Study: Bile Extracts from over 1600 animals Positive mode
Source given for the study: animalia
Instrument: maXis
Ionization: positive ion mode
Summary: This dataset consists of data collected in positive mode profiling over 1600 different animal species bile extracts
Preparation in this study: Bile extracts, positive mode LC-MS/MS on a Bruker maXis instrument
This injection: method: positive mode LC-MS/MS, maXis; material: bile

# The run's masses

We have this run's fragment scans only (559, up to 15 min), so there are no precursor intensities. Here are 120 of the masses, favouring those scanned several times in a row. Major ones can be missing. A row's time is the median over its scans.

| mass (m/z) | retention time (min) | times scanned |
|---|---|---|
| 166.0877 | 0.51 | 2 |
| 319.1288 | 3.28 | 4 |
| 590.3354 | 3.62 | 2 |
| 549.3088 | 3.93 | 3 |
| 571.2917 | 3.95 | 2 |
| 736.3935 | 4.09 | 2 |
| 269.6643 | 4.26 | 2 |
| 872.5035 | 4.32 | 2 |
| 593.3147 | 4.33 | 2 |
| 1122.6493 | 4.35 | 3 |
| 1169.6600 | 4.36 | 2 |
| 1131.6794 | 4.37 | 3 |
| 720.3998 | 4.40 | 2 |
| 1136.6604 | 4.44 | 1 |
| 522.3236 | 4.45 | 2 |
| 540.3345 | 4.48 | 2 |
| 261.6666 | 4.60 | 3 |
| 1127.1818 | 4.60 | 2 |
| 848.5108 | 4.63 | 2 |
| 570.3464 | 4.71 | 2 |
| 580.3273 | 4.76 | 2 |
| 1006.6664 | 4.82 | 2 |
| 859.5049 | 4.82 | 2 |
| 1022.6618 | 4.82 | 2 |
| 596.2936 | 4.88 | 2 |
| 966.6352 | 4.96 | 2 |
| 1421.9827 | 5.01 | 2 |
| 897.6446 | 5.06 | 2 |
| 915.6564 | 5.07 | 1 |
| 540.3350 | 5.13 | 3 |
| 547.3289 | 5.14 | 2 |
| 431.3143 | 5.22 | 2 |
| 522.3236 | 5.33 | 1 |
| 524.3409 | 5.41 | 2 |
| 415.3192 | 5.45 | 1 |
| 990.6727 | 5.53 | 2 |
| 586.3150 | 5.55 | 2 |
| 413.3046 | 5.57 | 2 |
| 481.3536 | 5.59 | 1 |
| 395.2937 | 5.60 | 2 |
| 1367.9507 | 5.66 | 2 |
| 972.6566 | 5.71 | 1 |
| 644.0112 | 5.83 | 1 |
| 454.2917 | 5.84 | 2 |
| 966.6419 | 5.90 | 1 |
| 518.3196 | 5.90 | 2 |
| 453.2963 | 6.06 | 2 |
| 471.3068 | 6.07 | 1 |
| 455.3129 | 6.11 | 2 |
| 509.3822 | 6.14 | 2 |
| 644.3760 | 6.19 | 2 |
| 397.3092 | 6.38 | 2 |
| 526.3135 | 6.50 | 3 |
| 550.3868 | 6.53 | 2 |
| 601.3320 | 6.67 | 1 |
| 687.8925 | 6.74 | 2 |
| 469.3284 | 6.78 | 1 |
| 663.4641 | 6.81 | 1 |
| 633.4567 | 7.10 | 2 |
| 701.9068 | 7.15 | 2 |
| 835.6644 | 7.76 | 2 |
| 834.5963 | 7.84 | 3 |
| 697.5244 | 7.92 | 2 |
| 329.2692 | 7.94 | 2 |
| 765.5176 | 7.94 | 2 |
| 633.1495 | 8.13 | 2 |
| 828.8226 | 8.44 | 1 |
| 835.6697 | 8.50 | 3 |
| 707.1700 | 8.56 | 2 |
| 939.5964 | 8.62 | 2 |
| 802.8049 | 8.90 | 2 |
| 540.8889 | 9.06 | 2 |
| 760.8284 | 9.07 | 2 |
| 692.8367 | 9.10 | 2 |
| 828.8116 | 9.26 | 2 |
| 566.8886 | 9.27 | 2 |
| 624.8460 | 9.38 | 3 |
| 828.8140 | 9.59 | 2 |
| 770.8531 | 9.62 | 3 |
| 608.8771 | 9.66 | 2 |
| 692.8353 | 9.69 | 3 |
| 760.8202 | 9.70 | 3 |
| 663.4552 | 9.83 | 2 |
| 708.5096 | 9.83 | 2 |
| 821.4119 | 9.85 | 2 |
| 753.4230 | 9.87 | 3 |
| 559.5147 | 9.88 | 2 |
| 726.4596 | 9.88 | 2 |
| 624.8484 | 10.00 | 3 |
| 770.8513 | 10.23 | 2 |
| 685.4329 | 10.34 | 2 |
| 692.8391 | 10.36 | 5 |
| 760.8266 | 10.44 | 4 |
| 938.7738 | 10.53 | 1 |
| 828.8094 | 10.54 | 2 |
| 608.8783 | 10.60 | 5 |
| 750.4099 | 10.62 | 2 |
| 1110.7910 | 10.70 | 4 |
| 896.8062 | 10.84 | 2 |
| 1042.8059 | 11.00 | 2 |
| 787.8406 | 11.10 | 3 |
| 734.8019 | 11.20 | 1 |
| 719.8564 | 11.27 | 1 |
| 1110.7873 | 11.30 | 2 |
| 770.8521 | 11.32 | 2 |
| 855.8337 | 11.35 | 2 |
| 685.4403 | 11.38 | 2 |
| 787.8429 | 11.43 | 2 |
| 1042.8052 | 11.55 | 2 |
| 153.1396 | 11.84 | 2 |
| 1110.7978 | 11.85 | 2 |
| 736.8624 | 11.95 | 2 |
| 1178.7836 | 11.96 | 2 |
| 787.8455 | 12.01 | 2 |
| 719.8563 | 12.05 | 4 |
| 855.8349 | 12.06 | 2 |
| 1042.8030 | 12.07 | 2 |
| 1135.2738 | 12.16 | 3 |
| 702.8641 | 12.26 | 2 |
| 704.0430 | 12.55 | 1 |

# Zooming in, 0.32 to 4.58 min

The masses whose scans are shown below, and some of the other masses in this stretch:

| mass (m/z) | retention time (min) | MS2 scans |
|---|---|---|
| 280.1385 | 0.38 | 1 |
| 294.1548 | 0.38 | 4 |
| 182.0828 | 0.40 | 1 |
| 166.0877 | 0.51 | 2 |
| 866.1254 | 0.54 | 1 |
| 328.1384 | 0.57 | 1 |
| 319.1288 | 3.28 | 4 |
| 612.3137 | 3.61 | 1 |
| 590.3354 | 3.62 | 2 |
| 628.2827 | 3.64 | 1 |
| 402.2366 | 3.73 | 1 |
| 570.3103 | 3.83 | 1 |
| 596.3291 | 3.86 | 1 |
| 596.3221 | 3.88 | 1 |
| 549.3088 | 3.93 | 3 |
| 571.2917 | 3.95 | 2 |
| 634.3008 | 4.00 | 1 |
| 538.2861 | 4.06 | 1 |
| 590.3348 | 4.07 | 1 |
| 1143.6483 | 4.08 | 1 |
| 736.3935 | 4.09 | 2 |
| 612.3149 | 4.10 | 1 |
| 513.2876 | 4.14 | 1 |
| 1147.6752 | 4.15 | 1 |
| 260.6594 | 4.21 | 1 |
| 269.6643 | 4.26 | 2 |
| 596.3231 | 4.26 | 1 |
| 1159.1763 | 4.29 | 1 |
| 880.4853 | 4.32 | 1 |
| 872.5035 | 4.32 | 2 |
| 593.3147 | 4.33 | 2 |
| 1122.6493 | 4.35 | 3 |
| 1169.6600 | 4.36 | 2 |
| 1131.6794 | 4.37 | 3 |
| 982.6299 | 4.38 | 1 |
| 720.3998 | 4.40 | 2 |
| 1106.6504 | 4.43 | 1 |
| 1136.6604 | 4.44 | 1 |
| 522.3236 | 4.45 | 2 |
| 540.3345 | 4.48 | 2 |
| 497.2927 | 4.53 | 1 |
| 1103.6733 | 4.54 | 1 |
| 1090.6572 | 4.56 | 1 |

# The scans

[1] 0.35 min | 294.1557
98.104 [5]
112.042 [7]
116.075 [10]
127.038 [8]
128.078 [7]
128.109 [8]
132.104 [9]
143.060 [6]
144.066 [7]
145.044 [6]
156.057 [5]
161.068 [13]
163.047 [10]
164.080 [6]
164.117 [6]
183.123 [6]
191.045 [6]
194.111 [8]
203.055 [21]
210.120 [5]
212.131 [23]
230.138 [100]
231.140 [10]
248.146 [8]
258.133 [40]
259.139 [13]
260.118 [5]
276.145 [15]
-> Precursor loses H2O to 276.145, CH2O2 + H2O to 230.138. Assigned ions: 258.133 C12H20NO5+, 230.138 C11H20NO4+. Ion formula probably C12H24NO7+. Confidence 0.55.

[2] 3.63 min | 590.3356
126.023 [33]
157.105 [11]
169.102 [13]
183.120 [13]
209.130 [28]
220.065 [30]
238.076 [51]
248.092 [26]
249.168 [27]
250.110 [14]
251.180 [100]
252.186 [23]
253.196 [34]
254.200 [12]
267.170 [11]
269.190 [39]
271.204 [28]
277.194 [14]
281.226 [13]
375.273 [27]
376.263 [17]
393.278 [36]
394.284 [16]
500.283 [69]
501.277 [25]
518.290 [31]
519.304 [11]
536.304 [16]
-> Precursor loses 3 H2O to 536.304. Ion formula probably C29H52NO9S+. Confidence 0.56.

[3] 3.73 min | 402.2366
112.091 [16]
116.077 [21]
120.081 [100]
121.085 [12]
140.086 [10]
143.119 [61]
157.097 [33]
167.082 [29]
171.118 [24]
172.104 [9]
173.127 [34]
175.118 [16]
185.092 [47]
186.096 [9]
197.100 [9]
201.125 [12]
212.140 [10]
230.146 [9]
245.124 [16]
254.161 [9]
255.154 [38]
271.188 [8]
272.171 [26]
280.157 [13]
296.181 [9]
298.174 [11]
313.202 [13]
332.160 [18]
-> Small ions: 143.119 C7H15N2O+, 120.081 C8H10N+. Possible markers: 120.081 (phenylalanine immonium).

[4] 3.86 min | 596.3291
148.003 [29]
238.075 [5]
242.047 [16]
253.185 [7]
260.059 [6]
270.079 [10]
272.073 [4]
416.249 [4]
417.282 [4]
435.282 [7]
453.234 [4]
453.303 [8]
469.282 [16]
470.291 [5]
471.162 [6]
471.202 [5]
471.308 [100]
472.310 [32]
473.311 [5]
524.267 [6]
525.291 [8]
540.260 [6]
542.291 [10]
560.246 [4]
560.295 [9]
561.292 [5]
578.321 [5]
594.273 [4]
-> Formula candidates: C31H50NO8S+, score 0.10.

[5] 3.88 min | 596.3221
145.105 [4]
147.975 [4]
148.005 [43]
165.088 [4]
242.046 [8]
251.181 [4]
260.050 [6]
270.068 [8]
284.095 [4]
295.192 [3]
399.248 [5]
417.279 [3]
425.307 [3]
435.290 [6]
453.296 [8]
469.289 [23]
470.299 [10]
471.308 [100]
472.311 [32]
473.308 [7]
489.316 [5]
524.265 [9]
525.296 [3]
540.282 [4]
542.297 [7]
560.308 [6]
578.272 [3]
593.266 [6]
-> [M+Na]+ of C29H51NO8S; a weak lead is CC(CCC(O)C(C)C(=O)NCCS(=O)(=O)O)C1CCC2C3C(O)CC4CC(O)CCC4(C)C3CC(O)C12C or something close to it. Confidence 0.66. Likely class: Steroids and steroid derivatives.

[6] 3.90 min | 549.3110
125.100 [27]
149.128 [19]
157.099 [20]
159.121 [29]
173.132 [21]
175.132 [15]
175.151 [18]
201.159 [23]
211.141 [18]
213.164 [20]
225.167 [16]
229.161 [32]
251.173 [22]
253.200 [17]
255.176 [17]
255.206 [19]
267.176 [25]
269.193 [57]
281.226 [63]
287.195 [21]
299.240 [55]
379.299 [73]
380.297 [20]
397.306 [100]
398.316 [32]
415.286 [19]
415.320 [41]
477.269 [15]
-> Ion formula probably C27H49O9S+. A better scan would help confirm this. Confidence 0.86.
Ranked candidates for C27H48O9S [M+H]+:
  CC(CCCC(C)C1C(O)C(O)C2C1(C)CCC1C3(C)CCC(O)CC3CC(O)C12O)COS(=O)(=O)O (7%)
  CC(CO)CCCC(C)C1CC(OS(=O)(=O)O)C2(O)C1(C)CCC1C3(C)CCC(O)CC3C(O)CC12O (4%)
  other (89%)

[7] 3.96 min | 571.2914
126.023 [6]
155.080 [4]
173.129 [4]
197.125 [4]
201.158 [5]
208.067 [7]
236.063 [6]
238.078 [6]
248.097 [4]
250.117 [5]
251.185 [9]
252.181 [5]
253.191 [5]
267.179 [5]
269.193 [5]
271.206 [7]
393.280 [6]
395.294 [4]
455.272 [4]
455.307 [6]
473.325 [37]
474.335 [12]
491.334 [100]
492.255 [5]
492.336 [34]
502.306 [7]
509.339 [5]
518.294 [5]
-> Precursor loses SO3 to 491.334. C27H48NaO9S+; most likely C27H48O9S as [M+Na]+. No structure assigned. Confidence 0.91. Likely class: Steroids and steroid derivatives. A better scan would help confirm this.

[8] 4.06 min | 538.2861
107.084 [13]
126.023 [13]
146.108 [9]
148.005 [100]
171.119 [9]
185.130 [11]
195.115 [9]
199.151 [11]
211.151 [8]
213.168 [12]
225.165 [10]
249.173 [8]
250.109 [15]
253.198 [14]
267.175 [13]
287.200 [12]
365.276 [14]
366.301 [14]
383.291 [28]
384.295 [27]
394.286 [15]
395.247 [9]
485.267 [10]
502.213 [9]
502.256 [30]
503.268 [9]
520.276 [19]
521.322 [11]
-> Precursor loses H2O to 520.276.

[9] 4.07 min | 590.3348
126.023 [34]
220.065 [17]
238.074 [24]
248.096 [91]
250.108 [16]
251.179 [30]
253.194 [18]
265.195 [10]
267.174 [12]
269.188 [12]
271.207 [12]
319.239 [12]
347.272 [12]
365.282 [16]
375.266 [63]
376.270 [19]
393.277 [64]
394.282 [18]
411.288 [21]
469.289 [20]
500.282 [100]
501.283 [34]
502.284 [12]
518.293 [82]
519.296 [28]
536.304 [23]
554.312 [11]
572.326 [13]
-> Precursor loses H2O to 572.326, 2 H2O to 554.312, 3 H2O to 536.304. Assigned product ions: 518.293 C29H44NO5S+, 393.277 C27H37O2+, 375.266 C27H35O+, 248.096 C10H18NO4S+. Ion formula probably C29H52NO9S+. Confidence 0.56.

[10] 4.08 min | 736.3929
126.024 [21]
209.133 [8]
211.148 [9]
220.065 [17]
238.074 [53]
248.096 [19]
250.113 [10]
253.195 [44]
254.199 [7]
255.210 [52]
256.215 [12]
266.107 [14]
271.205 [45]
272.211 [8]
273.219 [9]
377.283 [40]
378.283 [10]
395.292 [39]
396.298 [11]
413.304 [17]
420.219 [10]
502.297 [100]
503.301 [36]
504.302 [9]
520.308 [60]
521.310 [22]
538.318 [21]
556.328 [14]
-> Precursor loses C6H12O6 to 556.328. C35H62NO13S+; most likely C35H61NO13S as [M+H]+. No structure assigned. Confidence 0.82. Likely class: Steroids and steroid derivatives.

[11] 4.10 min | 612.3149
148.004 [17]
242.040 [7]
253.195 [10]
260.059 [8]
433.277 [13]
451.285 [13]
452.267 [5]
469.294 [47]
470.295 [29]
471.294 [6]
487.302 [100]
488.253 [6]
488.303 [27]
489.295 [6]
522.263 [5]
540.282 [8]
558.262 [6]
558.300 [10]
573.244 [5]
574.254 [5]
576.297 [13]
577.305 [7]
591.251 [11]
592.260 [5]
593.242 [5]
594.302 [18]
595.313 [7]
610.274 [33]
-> Precursor loses H2O to 594.302, 2 H2O to 576.297. C29H51NNaO9S+; most likely C29H51NO9S as [M+Na]+. No structure assigned. Confidence 0.74. Likely class: Steroids and steroid derivatives.

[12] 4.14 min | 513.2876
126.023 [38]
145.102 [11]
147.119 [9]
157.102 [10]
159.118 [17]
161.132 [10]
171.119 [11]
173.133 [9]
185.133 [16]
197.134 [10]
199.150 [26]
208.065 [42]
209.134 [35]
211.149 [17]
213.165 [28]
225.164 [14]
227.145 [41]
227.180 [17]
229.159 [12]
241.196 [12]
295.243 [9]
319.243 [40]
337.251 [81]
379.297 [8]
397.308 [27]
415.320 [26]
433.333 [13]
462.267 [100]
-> Precursor loses SO3 to 433.333. Ion formula probably C27H45O7S+. A better scan would help confirm this. Confidence 0.81.

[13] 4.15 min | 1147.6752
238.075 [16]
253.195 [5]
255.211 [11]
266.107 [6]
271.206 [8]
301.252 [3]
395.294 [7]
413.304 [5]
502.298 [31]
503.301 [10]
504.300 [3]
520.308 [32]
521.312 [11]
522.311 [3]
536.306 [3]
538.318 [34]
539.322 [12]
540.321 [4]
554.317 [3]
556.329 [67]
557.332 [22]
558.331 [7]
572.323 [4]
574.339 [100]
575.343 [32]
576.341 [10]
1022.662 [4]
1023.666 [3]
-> Composition C58H103N2O16S2+; not identified further. Some main peaks are unassigned, so the spectrum may be mixed.

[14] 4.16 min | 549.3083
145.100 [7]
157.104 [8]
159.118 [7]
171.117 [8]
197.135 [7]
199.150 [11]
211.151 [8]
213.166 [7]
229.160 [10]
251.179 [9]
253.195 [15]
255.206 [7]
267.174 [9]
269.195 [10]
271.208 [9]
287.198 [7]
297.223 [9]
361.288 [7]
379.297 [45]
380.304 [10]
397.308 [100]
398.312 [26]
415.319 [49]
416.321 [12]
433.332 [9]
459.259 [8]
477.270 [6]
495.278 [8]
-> This mass peaks at the same time as that of scan 7, and the two masses fit one molecule, C27H48O9S, as [M+Na]+ there and [M+H]+ here. So this ion is probably C27H49O9S+.

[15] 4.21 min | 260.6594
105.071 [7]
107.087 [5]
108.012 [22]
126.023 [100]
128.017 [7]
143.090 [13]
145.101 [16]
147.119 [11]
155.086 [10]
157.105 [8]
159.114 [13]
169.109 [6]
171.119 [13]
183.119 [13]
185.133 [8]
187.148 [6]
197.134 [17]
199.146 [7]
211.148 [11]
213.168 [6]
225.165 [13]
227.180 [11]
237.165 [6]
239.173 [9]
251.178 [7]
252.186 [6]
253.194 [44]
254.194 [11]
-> Not annotated.

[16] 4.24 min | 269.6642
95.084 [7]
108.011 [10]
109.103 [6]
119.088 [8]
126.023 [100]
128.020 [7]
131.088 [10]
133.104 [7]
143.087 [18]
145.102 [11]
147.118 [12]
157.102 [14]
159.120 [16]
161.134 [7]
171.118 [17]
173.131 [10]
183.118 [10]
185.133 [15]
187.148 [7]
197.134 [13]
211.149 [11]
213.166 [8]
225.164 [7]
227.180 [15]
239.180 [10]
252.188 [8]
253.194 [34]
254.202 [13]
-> No confident match or formula.

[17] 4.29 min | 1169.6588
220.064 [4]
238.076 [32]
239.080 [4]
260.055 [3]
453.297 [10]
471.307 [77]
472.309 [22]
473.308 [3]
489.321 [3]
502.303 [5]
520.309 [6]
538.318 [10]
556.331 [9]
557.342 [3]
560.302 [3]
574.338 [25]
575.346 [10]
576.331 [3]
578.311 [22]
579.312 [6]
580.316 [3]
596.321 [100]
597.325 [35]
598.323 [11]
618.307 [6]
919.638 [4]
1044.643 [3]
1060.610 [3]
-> Composition C58H102N2NaO16S2+; not identified further. This ion alone may not settle the call. Some main peaks are unassigned, so the spectrum may be mixed.

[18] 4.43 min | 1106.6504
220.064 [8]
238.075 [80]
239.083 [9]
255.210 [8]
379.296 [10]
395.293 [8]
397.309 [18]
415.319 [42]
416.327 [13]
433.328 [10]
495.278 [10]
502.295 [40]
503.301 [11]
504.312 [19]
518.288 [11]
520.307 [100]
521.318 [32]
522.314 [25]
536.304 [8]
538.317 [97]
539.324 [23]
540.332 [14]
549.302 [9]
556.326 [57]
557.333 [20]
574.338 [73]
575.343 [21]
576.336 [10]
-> Ion formula probably C56H100NO16S2+. This ion alone may not settle the call. Some main peaks are unassigned, so the spectrum may be mixed.

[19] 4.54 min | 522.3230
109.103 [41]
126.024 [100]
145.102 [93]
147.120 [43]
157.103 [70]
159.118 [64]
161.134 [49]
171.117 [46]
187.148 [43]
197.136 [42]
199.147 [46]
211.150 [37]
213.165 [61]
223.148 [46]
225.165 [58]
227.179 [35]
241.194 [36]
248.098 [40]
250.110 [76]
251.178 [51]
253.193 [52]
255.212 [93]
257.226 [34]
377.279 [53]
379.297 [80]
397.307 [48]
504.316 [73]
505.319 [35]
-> Precursor loses H2O to 504.316. Composition C29H48NO5S+; not identified further. Confidence 0.99. Likely class: Steroids and steroid derivatives.

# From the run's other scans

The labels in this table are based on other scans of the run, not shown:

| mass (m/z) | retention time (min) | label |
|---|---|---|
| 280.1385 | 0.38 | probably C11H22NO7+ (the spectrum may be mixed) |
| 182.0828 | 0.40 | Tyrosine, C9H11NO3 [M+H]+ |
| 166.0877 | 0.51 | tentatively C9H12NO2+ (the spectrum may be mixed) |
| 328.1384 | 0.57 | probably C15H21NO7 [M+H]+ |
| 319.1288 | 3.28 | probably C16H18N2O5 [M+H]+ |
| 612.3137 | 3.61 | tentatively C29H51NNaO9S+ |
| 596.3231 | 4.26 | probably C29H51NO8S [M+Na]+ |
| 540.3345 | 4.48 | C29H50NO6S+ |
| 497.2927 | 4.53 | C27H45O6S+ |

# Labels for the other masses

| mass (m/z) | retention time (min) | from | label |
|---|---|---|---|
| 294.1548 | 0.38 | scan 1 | tentatively C12H24NO7+ |
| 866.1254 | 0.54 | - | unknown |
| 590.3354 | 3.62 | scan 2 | tentatively C29H52NO9S+ |
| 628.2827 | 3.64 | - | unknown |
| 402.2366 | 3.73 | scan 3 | unknown |
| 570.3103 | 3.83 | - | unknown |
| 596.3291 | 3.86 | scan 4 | unknown |
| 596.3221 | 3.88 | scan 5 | tentatively CC(CCC(O)C(C)C(=O)NCCS(=O)(=O)O)C1CCC2C3C(O)CC4CC(O)CCC4(C)C3CC(O)C12C or an isomer, C29H51NO8S [M+Na]+ |
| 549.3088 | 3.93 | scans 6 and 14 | probably C27H48O9S [M+H]+ (the spectrum may be mixed) |
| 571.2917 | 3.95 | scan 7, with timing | probably [M+Na]+ of the molecule that gives 549.3088 (C27H48O9S) |
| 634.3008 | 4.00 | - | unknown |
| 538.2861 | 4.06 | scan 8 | unknown |
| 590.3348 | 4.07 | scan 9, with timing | probably [M+H]+ of the molecule that gives 612.3149 (C29H51NO9S) |
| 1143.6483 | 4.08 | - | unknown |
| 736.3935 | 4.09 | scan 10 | probably C35H61NO13S [M+H]+ |
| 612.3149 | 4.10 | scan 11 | probably C29H51NO9S [M+Na]+ |
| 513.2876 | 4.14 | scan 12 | tentatively C27H45O7S+ |
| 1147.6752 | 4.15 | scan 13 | probably C58H103N2O16S2+ (the spectrum may be mixed) |
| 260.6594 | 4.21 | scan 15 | unknown |
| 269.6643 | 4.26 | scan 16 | unknown |
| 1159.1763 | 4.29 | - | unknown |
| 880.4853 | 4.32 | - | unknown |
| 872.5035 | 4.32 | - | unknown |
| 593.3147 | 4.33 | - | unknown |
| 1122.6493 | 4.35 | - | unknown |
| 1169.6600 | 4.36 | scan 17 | probably C58H102N2NaO16S2+ (the spectrum may be mixed) |
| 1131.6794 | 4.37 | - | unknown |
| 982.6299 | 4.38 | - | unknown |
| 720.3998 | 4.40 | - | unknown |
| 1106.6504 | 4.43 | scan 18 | tentatively C56H100NO16S2+ (the spectrum may be mixed) |
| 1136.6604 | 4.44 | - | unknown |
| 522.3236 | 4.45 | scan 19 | C29H48NO5S+ |
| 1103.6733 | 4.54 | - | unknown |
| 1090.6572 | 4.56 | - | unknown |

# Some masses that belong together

- At 3.93 min, 2 masses probably come from one molecule, C27H48O9S: 549.3088 [M+H]+ and 571.2917 [M+Na]+.
- At 4.10 min, 2 masses probably come from one molecule, C29H51NO9S: 612.3149 [M+Na]+ and 590.3348 [M+H]+.